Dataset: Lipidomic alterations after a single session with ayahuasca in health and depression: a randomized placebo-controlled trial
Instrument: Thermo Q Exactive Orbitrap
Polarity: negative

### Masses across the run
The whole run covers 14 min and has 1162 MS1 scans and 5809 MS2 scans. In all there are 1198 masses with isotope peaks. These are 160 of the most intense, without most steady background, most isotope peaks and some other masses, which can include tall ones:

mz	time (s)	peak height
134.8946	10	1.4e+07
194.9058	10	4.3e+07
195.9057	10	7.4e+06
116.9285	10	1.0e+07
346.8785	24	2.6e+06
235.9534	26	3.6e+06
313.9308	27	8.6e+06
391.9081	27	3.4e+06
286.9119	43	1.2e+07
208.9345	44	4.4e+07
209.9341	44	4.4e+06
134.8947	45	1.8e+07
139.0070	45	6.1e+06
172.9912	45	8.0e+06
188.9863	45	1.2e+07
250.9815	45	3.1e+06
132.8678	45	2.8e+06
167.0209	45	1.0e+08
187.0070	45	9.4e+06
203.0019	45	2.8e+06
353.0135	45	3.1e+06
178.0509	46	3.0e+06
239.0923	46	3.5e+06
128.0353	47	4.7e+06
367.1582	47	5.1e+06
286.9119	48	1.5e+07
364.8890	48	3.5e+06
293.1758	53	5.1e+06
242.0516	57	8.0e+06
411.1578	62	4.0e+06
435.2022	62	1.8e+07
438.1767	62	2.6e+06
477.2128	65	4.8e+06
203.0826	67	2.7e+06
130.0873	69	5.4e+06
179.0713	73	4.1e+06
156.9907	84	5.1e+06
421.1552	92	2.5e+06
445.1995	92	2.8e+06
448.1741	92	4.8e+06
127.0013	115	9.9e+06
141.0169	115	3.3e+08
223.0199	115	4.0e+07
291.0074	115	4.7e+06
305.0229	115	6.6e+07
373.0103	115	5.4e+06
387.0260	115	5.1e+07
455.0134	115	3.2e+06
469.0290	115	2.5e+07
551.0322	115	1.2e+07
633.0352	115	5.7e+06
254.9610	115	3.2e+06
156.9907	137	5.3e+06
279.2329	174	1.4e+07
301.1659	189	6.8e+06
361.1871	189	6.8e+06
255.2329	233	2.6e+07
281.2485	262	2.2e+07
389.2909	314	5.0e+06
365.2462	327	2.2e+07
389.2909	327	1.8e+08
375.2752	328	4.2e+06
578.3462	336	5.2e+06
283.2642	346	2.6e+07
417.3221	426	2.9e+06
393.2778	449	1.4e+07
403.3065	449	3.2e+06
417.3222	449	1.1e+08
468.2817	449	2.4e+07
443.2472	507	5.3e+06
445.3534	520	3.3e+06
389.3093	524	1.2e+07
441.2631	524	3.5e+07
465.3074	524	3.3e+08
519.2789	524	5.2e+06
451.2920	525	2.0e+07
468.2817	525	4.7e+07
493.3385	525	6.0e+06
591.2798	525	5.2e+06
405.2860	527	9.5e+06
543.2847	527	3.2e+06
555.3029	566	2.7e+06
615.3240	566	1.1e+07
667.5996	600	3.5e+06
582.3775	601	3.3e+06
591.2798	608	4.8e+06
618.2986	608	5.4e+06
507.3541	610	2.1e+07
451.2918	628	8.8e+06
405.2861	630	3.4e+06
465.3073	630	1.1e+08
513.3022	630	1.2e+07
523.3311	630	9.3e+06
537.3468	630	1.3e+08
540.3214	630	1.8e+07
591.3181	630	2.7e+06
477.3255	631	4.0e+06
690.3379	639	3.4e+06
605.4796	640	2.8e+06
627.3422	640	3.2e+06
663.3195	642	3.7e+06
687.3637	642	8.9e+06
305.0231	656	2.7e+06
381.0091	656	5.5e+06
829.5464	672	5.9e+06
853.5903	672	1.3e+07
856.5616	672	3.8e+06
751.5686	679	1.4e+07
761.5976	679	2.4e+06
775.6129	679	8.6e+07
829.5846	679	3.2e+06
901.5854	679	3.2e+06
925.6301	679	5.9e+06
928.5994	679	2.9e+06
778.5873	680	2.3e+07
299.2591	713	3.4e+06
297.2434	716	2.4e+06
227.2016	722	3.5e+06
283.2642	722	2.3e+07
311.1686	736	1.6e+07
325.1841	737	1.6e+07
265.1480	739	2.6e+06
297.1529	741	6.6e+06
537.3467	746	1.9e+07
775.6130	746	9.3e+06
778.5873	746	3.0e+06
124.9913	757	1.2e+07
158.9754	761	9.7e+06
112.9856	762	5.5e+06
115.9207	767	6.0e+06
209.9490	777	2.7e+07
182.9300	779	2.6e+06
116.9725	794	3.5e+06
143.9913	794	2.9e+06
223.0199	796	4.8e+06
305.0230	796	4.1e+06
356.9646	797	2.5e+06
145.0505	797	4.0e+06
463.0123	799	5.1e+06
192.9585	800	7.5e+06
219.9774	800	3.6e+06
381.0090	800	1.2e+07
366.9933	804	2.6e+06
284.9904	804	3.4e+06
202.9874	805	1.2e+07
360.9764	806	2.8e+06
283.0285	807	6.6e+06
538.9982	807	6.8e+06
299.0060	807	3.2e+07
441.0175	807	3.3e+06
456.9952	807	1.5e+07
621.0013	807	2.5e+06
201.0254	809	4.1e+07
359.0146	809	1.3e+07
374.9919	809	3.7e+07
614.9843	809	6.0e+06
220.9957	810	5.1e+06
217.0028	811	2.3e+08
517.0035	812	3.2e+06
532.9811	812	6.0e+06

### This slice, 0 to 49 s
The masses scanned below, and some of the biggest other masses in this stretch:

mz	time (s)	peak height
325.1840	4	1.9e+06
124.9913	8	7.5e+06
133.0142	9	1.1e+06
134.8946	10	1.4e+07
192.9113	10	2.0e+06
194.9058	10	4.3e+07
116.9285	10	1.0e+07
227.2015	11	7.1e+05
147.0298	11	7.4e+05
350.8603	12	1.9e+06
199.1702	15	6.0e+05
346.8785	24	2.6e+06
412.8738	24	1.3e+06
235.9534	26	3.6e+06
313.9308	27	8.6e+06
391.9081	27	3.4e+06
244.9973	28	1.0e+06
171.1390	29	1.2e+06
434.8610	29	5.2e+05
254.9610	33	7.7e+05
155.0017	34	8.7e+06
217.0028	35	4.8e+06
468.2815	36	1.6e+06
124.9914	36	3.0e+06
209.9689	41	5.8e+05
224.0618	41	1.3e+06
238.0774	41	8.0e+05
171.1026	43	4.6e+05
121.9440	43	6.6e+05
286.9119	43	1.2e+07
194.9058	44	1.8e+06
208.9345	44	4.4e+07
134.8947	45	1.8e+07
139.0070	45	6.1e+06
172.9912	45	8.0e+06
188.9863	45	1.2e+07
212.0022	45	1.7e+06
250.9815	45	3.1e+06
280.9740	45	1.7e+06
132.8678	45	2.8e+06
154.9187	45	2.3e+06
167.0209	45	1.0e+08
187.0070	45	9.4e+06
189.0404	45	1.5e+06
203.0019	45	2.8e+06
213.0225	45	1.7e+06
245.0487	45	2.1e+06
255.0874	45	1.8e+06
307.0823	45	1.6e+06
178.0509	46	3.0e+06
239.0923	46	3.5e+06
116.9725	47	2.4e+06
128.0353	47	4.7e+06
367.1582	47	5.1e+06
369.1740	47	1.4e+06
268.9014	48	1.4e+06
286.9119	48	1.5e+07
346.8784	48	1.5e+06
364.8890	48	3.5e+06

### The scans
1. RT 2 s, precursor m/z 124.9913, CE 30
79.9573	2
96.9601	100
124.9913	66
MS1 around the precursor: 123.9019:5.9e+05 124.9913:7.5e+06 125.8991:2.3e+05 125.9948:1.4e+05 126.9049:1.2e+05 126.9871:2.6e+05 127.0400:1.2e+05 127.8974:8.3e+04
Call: Ethyl sulfate, CCOS(=O)(=O)O; C2H6O4S, [M-H]-. No standard was run.
Possible structures for C2H6O4S [M-H]- (probability): Ethyl sulfate, CCOS(=O)(=O)O: 96%; not listed: 4%

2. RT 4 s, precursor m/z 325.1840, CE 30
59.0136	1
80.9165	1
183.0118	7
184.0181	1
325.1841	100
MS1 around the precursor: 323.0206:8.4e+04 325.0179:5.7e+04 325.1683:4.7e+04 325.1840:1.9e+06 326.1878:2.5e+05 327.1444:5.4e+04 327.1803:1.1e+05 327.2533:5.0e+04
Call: C18H29O3S-; most likely C18H30O3S as [M-H]-. No structure assigned.
Possible structures for C18H30O3S [M-H]- (probability): 4-dodecan-3-ylbenzenesulfonic acid, CCCCCCCCCC(CC)c1ccc(S(=O)(=O)O)cc1: 17%; 4-dodecan-2-ylbenzenesulfonic acid, CCCCCCCCCCC(C)c1ccc(S(=O)(=O)O)cc1: 11%; Dodecylbenzenesulfonic acid, CCCCCCCCCCCCc1ccc(S(=O)(=O)O)cc1: 11%; 4-dodecan-4-ylbenzenesulfonic acid, CCCCCCCCC(CCC)c1ccc(S(=O)(=O)O)cc1: 4%; 4-dodecan-5-ylbenzenesulfonic acid, CCCCCCCC(CCCC)c1ccc(S(=O)(=O)O)cc1: 3%; not listed: 54%

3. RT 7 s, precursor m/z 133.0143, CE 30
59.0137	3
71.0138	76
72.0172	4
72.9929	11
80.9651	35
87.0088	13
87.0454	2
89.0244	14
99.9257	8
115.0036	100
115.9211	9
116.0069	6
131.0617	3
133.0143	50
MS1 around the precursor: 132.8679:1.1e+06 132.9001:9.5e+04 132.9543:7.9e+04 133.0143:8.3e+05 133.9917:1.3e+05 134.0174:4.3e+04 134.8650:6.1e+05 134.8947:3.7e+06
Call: Composition C4H5O5-; not identified further.

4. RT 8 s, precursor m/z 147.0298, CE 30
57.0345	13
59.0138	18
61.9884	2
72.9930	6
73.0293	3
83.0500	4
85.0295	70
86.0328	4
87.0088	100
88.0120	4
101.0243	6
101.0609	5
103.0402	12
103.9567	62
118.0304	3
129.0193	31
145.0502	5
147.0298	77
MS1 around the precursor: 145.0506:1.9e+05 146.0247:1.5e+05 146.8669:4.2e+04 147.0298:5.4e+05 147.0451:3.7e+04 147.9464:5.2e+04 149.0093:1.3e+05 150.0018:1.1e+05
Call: Composition C5H7O5-; not identified further.

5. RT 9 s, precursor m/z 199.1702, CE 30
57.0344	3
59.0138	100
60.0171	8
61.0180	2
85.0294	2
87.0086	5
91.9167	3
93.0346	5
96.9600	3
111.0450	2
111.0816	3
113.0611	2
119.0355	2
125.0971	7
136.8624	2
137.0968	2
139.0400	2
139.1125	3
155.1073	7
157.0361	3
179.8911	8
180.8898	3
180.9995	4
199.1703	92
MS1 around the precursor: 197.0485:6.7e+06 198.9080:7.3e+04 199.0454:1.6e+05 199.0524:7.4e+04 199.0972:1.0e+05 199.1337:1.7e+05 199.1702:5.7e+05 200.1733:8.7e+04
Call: C12H23O2-; most likely C12H24O2 as [M-H]-. No structure assigned.
Possible structures for C12H24O2 [M-H]- (probability): Decyl acetate, CCCCCCCCCCOC(C)=O: 28%; Methyl undecanoate, CCCCCCCCCCC(=O)OC: 5%; Ethyl decanoate, CCCCCCCCCC(=O)OCC: 4%; Octyl isobutyrate, CCCCCCCCOC(=O)C(C)C: 3%; not listed: 60%

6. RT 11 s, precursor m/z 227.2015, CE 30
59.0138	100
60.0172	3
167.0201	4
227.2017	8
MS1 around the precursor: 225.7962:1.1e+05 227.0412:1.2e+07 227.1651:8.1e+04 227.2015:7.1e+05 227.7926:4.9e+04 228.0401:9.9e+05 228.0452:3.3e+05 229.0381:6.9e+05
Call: C14H27O2-; most likely C14H28O2 as [M-H]-. No structure assigned. Likely class: Fatty Acyls.
Possible structures for C14H28O2 [M-H]- (probability): Dodecyl acetate, CCCCCCCCCCCCOC(C)=O: 45%; not listed: 55%

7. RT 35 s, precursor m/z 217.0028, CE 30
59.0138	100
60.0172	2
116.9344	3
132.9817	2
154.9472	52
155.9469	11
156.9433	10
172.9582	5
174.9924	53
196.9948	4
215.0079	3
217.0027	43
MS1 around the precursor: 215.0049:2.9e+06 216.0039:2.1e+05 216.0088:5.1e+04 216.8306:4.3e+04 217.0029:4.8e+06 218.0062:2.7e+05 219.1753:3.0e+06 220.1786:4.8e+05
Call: Neutral losses: C2H2O to 174.9924. By mass alone: 59.0138 C2H3O2-. No formula scored well. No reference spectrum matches.

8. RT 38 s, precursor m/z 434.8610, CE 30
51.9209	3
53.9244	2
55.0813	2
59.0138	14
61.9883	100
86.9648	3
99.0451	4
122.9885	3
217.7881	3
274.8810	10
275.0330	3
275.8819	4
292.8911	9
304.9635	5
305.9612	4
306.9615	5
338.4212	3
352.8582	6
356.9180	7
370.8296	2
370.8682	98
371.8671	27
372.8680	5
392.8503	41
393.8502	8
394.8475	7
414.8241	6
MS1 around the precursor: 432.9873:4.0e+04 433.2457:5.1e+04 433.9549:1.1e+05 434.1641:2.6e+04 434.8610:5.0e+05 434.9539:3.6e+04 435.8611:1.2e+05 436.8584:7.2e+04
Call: Reads as inorganic or metal-containing ion.

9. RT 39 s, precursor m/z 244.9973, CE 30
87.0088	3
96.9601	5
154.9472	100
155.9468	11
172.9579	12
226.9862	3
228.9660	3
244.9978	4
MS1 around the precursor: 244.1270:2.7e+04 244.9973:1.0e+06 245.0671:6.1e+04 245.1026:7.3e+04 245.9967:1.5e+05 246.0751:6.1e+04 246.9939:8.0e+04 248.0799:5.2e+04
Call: Reads as inorganic or metal-containing ion.

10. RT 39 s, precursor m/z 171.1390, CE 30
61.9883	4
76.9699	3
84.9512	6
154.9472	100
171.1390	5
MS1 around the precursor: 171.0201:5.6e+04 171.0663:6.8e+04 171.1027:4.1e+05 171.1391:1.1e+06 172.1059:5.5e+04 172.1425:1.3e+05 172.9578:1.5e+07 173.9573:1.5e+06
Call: C10H19O2-; most likely C10H20O2 as [M-H]-. No structure assigned. Some main peaks are unassigned, so the spectrum may be mixed.

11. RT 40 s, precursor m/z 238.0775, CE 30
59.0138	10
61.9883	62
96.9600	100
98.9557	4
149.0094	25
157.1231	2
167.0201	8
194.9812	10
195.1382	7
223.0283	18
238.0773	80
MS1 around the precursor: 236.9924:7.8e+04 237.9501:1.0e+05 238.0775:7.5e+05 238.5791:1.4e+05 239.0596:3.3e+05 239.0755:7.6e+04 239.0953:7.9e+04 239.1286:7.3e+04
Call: Reads as multiply charged ion. This ion alone may not settle the call.

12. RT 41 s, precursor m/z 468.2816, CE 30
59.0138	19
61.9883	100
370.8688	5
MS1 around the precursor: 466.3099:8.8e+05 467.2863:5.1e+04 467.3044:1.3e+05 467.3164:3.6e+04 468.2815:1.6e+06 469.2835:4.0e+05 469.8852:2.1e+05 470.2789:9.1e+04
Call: By mass alone: 59.0138 C2H3O2-. Formula candidates: C21H42NO10-, score 0.84. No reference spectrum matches.

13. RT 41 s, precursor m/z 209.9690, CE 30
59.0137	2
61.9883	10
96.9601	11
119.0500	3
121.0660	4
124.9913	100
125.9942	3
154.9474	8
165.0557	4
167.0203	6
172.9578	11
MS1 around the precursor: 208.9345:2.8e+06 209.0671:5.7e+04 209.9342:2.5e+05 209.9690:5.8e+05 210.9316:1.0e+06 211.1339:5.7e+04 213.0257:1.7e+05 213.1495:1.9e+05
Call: Reads as inorganic or metal-containing ion. A better scan would help confirm this.

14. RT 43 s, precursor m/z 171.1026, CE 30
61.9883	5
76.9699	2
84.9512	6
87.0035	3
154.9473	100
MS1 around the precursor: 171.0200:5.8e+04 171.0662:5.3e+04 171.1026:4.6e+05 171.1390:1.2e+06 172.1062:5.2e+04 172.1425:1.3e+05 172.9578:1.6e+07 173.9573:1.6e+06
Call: Ion formula probably C9H15O3-. Some main peaks are unassigned, so the spectrum may be mixed. The spectrum may be mixed.

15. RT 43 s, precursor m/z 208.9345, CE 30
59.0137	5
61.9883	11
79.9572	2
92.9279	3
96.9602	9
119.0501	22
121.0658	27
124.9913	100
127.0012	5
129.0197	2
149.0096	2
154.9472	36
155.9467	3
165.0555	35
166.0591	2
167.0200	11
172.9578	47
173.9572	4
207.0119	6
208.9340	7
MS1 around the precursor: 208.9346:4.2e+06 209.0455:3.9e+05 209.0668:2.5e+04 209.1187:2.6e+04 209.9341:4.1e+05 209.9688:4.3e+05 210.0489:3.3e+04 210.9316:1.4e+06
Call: Reads as inorganic or metal-containing ion. A better scan would help confirm this.

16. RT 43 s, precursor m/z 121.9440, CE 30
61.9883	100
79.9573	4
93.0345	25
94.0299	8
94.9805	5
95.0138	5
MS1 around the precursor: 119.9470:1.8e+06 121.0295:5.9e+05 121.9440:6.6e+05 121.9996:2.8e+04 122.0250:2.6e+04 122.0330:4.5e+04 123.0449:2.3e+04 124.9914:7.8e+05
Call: No formula scored well. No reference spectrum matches.

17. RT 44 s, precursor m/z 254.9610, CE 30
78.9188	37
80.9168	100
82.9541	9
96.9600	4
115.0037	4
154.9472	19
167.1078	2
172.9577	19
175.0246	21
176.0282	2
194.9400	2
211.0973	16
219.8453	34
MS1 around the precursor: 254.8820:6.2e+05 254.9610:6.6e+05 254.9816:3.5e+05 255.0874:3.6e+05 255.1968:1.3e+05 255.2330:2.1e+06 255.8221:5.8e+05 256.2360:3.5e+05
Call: Reads as inorganic or metal-containing ion. The spectrum may be mixed.

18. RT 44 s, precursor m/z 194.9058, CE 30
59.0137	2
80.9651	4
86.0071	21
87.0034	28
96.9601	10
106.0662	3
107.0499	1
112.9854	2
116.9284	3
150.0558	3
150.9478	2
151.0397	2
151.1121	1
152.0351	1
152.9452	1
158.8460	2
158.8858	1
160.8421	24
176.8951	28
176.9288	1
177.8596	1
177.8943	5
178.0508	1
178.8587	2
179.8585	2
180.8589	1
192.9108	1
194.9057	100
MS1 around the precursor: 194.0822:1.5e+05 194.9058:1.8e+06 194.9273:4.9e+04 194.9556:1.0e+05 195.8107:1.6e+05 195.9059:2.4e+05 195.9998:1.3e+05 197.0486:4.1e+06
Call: Reads as inorganic or metal-containing ion. A better scan would help confirm this.

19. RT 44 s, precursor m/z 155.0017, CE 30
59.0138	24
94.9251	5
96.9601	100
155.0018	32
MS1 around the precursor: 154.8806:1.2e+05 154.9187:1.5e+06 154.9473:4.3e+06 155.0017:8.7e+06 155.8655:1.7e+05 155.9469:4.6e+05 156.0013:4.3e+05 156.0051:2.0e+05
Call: By mass alone: 59.0138 C2H3O2-. Formula candidates: C3H7O5S-, score 0.81. The first would be C3H8O5S as [M-H]-. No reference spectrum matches.

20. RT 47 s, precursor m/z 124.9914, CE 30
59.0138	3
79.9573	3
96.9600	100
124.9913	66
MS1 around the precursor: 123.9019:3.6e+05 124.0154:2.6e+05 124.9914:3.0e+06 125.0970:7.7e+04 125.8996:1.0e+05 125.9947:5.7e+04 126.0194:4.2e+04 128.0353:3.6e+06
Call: Neutral losses: C2H4 to 96.9600. Likely Ethyl sulfate, CCOS(=O)(=O)O (C2H6O4S, [M-H]-). Likely class: Organic sulfuric acids and derivatives.
Possible structures for C2H6O4S [M-H]- (probability): Ethyl sulfate, CCOS(=O)(=O)O: 88%; not listed: 12%

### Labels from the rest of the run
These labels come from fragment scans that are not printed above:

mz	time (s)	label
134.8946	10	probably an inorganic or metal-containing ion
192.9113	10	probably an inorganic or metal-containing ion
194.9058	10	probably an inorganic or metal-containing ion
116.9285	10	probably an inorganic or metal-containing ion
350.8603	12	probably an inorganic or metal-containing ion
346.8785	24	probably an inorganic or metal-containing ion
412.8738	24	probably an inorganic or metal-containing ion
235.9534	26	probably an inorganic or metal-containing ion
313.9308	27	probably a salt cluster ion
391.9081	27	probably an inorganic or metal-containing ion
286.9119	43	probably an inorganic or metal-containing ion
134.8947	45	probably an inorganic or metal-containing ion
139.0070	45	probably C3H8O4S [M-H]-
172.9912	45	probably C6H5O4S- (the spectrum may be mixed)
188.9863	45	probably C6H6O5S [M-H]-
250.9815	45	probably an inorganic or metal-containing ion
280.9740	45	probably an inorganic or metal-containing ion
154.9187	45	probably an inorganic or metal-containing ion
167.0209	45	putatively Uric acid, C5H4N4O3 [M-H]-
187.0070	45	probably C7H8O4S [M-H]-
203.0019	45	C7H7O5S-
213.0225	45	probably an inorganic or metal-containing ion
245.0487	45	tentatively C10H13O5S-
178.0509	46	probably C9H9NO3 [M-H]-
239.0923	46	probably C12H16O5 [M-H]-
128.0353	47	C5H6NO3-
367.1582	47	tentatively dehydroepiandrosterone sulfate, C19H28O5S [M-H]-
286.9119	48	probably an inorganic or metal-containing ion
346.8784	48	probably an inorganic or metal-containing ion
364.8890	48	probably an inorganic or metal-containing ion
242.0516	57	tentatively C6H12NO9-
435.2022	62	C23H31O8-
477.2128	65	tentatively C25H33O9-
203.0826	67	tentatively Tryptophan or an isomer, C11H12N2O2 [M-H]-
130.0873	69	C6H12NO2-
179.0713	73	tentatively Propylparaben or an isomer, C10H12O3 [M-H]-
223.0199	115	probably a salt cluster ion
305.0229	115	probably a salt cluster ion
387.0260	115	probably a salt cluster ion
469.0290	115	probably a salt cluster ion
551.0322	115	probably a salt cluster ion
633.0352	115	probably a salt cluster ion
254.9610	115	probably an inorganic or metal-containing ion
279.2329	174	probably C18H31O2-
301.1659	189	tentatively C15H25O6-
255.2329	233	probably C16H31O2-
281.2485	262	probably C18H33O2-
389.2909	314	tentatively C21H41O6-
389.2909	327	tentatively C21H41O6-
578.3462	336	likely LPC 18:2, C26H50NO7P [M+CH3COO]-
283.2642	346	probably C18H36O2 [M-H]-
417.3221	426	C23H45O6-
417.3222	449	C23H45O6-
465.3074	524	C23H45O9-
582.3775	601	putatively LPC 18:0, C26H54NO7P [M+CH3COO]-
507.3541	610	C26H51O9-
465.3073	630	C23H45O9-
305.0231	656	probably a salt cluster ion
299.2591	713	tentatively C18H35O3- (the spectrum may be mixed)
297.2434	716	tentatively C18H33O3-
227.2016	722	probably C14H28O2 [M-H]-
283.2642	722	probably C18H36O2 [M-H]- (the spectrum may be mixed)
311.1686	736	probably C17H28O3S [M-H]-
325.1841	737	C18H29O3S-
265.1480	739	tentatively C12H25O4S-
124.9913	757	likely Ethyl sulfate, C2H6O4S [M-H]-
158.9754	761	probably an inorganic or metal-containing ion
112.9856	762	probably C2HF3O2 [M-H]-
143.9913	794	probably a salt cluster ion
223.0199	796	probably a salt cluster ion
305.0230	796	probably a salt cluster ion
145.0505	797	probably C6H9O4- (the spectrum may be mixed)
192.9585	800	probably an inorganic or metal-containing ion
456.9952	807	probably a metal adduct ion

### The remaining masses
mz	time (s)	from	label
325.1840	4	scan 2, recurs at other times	probably C18H30O3S [M-H]- (perhaps background, or a peak's tail)
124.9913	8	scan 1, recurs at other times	Ethyl sulfate, C2H6O4S [M-H]- (perhaps background, or a peak's tail)
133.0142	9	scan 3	C4H5O5-
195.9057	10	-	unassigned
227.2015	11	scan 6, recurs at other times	probably C14H28O2 [M-H]- (perhaps background, or a peak's tail)
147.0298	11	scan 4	C5H7O5-
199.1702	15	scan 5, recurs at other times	probably C12H24O2 [M-H]- (perhaps background, or a peak's tail)
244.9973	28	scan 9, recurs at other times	probably an inorganic or metal-containing ion (perhaps background, or a peak's tail)
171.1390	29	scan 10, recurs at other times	probably C10H20O2 [M-H]- (the spectrum may be mixed) (perhaps background, or a peak's tail)
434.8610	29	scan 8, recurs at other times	probably an inorganic or metal-containing ion (perhaps background, or a peak's tail)
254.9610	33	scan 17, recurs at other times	probably an inorganic or metal-containing ion (perhaps background, or a peak's tail)
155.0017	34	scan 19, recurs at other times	unassigned (perhaps background, or a peak's tail)
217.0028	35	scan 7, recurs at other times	unassigned (perhaps background, or a peak's tail)
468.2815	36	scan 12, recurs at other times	unassigned (perhaps background, or a peak's tail)
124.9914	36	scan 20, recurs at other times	likely Ethyl sulfate, C2H6O4S [M-H]- (perhaps background, or a peak's tail)
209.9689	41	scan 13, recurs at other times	probably an inorganic or metal-containing ion (perhaps background, or a peak's tail)
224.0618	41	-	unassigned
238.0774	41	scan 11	probably a multiply charged ion
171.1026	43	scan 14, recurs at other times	tentatively C9H15O3- (the spectrum may be mixed) (perhaps background, or a peak's tail)
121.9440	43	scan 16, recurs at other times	unassigned (perhaps background, or a peak's tail)
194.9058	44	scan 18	probably an inorganic or metal-containing ion
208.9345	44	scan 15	probably an inorganic or metal-containing ion
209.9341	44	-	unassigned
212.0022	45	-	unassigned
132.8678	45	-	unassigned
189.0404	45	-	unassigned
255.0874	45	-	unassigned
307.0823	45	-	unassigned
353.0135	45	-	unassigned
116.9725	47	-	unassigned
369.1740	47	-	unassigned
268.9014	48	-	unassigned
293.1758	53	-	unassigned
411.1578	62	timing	probably [M+Cl]- of the molecule that gives 435.2022 (C21H28O6)
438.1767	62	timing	probably [M+NO3]- of the molecule that gives 435.2022 (C21H28O6)
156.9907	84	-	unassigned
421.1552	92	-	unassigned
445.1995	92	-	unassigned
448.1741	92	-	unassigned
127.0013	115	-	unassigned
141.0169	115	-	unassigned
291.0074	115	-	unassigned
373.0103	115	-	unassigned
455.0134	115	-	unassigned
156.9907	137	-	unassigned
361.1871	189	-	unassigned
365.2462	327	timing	probably [M+Cl]- of the molecule that gives 389.2909 (tentatively C19H38O4)
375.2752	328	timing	probably [M+HCOO]- of the molecule that gives 389.2909 (tentatively C19H38O4)
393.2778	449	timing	probably [M+Cl]- of the molecule that gives 417.3222 (C21H42O4)
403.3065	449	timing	probably [M+HCOO]- of the molecule that gives 417.3222 (C21H42O4)
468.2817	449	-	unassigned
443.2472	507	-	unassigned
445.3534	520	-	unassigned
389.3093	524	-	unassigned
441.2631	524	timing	probably [M+Cl]- of the molecule that gives 465.3074 (C21H42O7)
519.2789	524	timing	probably [M+CF3COO]- of the molecule that gives 465.3074 (C21H42O7)
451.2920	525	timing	probably [M+HCOO]- of the molecule that gives 465.3074 (C21H42O7)
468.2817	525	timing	probably [M+NO3]- of the molecule that gives 465.3074 (C21H42O7)
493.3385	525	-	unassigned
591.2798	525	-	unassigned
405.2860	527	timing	probably [M-H]- of the molecule that gives 465.3074 (C21H42O7)
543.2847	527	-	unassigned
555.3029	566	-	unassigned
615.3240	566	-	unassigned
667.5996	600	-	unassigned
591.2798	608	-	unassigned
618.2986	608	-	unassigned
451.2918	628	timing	probably [M+HCOO]- of the molecule that gives 465.3073 (C21H42O7)
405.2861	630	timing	probably [M-H]- of the molecule that gives 465.3073 (C21H42O7)
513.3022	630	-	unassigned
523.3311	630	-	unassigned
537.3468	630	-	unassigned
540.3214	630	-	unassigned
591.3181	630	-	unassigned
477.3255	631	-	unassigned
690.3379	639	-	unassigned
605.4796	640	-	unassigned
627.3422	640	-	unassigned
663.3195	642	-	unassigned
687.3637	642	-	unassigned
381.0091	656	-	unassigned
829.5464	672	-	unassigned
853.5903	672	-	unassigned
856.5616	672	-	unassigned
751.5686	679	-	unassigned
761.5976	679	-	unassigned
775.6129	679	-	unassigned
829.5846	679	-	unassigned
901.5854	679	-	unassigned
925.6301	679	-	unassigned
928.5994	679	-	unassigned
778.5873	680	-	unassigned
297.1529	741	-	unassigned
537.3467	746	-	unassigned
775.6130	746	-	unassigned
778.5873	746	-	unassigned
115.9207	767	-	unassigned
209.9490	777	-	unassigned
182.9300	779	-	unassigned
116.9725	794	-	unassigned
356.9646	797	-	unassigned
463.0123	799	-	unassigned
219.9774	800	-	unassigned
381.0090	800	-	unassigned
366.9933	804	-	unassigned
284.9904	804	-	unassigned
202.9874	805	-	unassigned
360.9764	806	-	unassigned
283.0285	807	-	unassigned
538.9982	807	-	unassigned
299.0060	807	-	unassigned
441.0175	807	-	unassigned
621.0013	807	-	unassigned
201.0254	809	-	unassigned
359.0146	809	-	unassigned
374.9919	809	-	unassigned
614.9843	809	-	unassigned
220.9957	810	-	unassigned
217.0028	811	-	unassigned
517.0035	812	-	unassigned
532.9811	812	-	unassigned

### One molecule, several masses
- At 62 s, 3 masses probably come from one molecule, C21H28O6: 435.2022 [M+CH3COO]-, 411.1578 [M+Cl]- and 438.1767 [M+NO3]-.
- At 327 s, 3 masses probably come from one molecule, C19H38O4: 389.2909 [M+CH3COO]-, 375.2752 [M+HCOO]- and 365.2462 [M+Cl]-.
- At 449 s, 3 masses probably come from one molecule, C21H42O4: 417.3222 [M+CH3COO]-, 403.3065 [M+HCOO]- and 393.2778 [M+Cl]-.
- At 524 s, 6 masses probably come from one molecule, C21H42O7: 465.3074 [M+CH3COO]-, 405.2860 [M-H]-, 451.2920 [M+HCOO]-, 441.2631 [M+Cl]-, 468.2817 [M+NO3]- and 519.2789 [M+CF3COO]-.
- At 630 s, 3 masses probably come from one molecule, C21H42O7: 465.3073 [M+CH3COO]-, 405.2861 [M-H]- and 451.2918 [M+HCOO]-.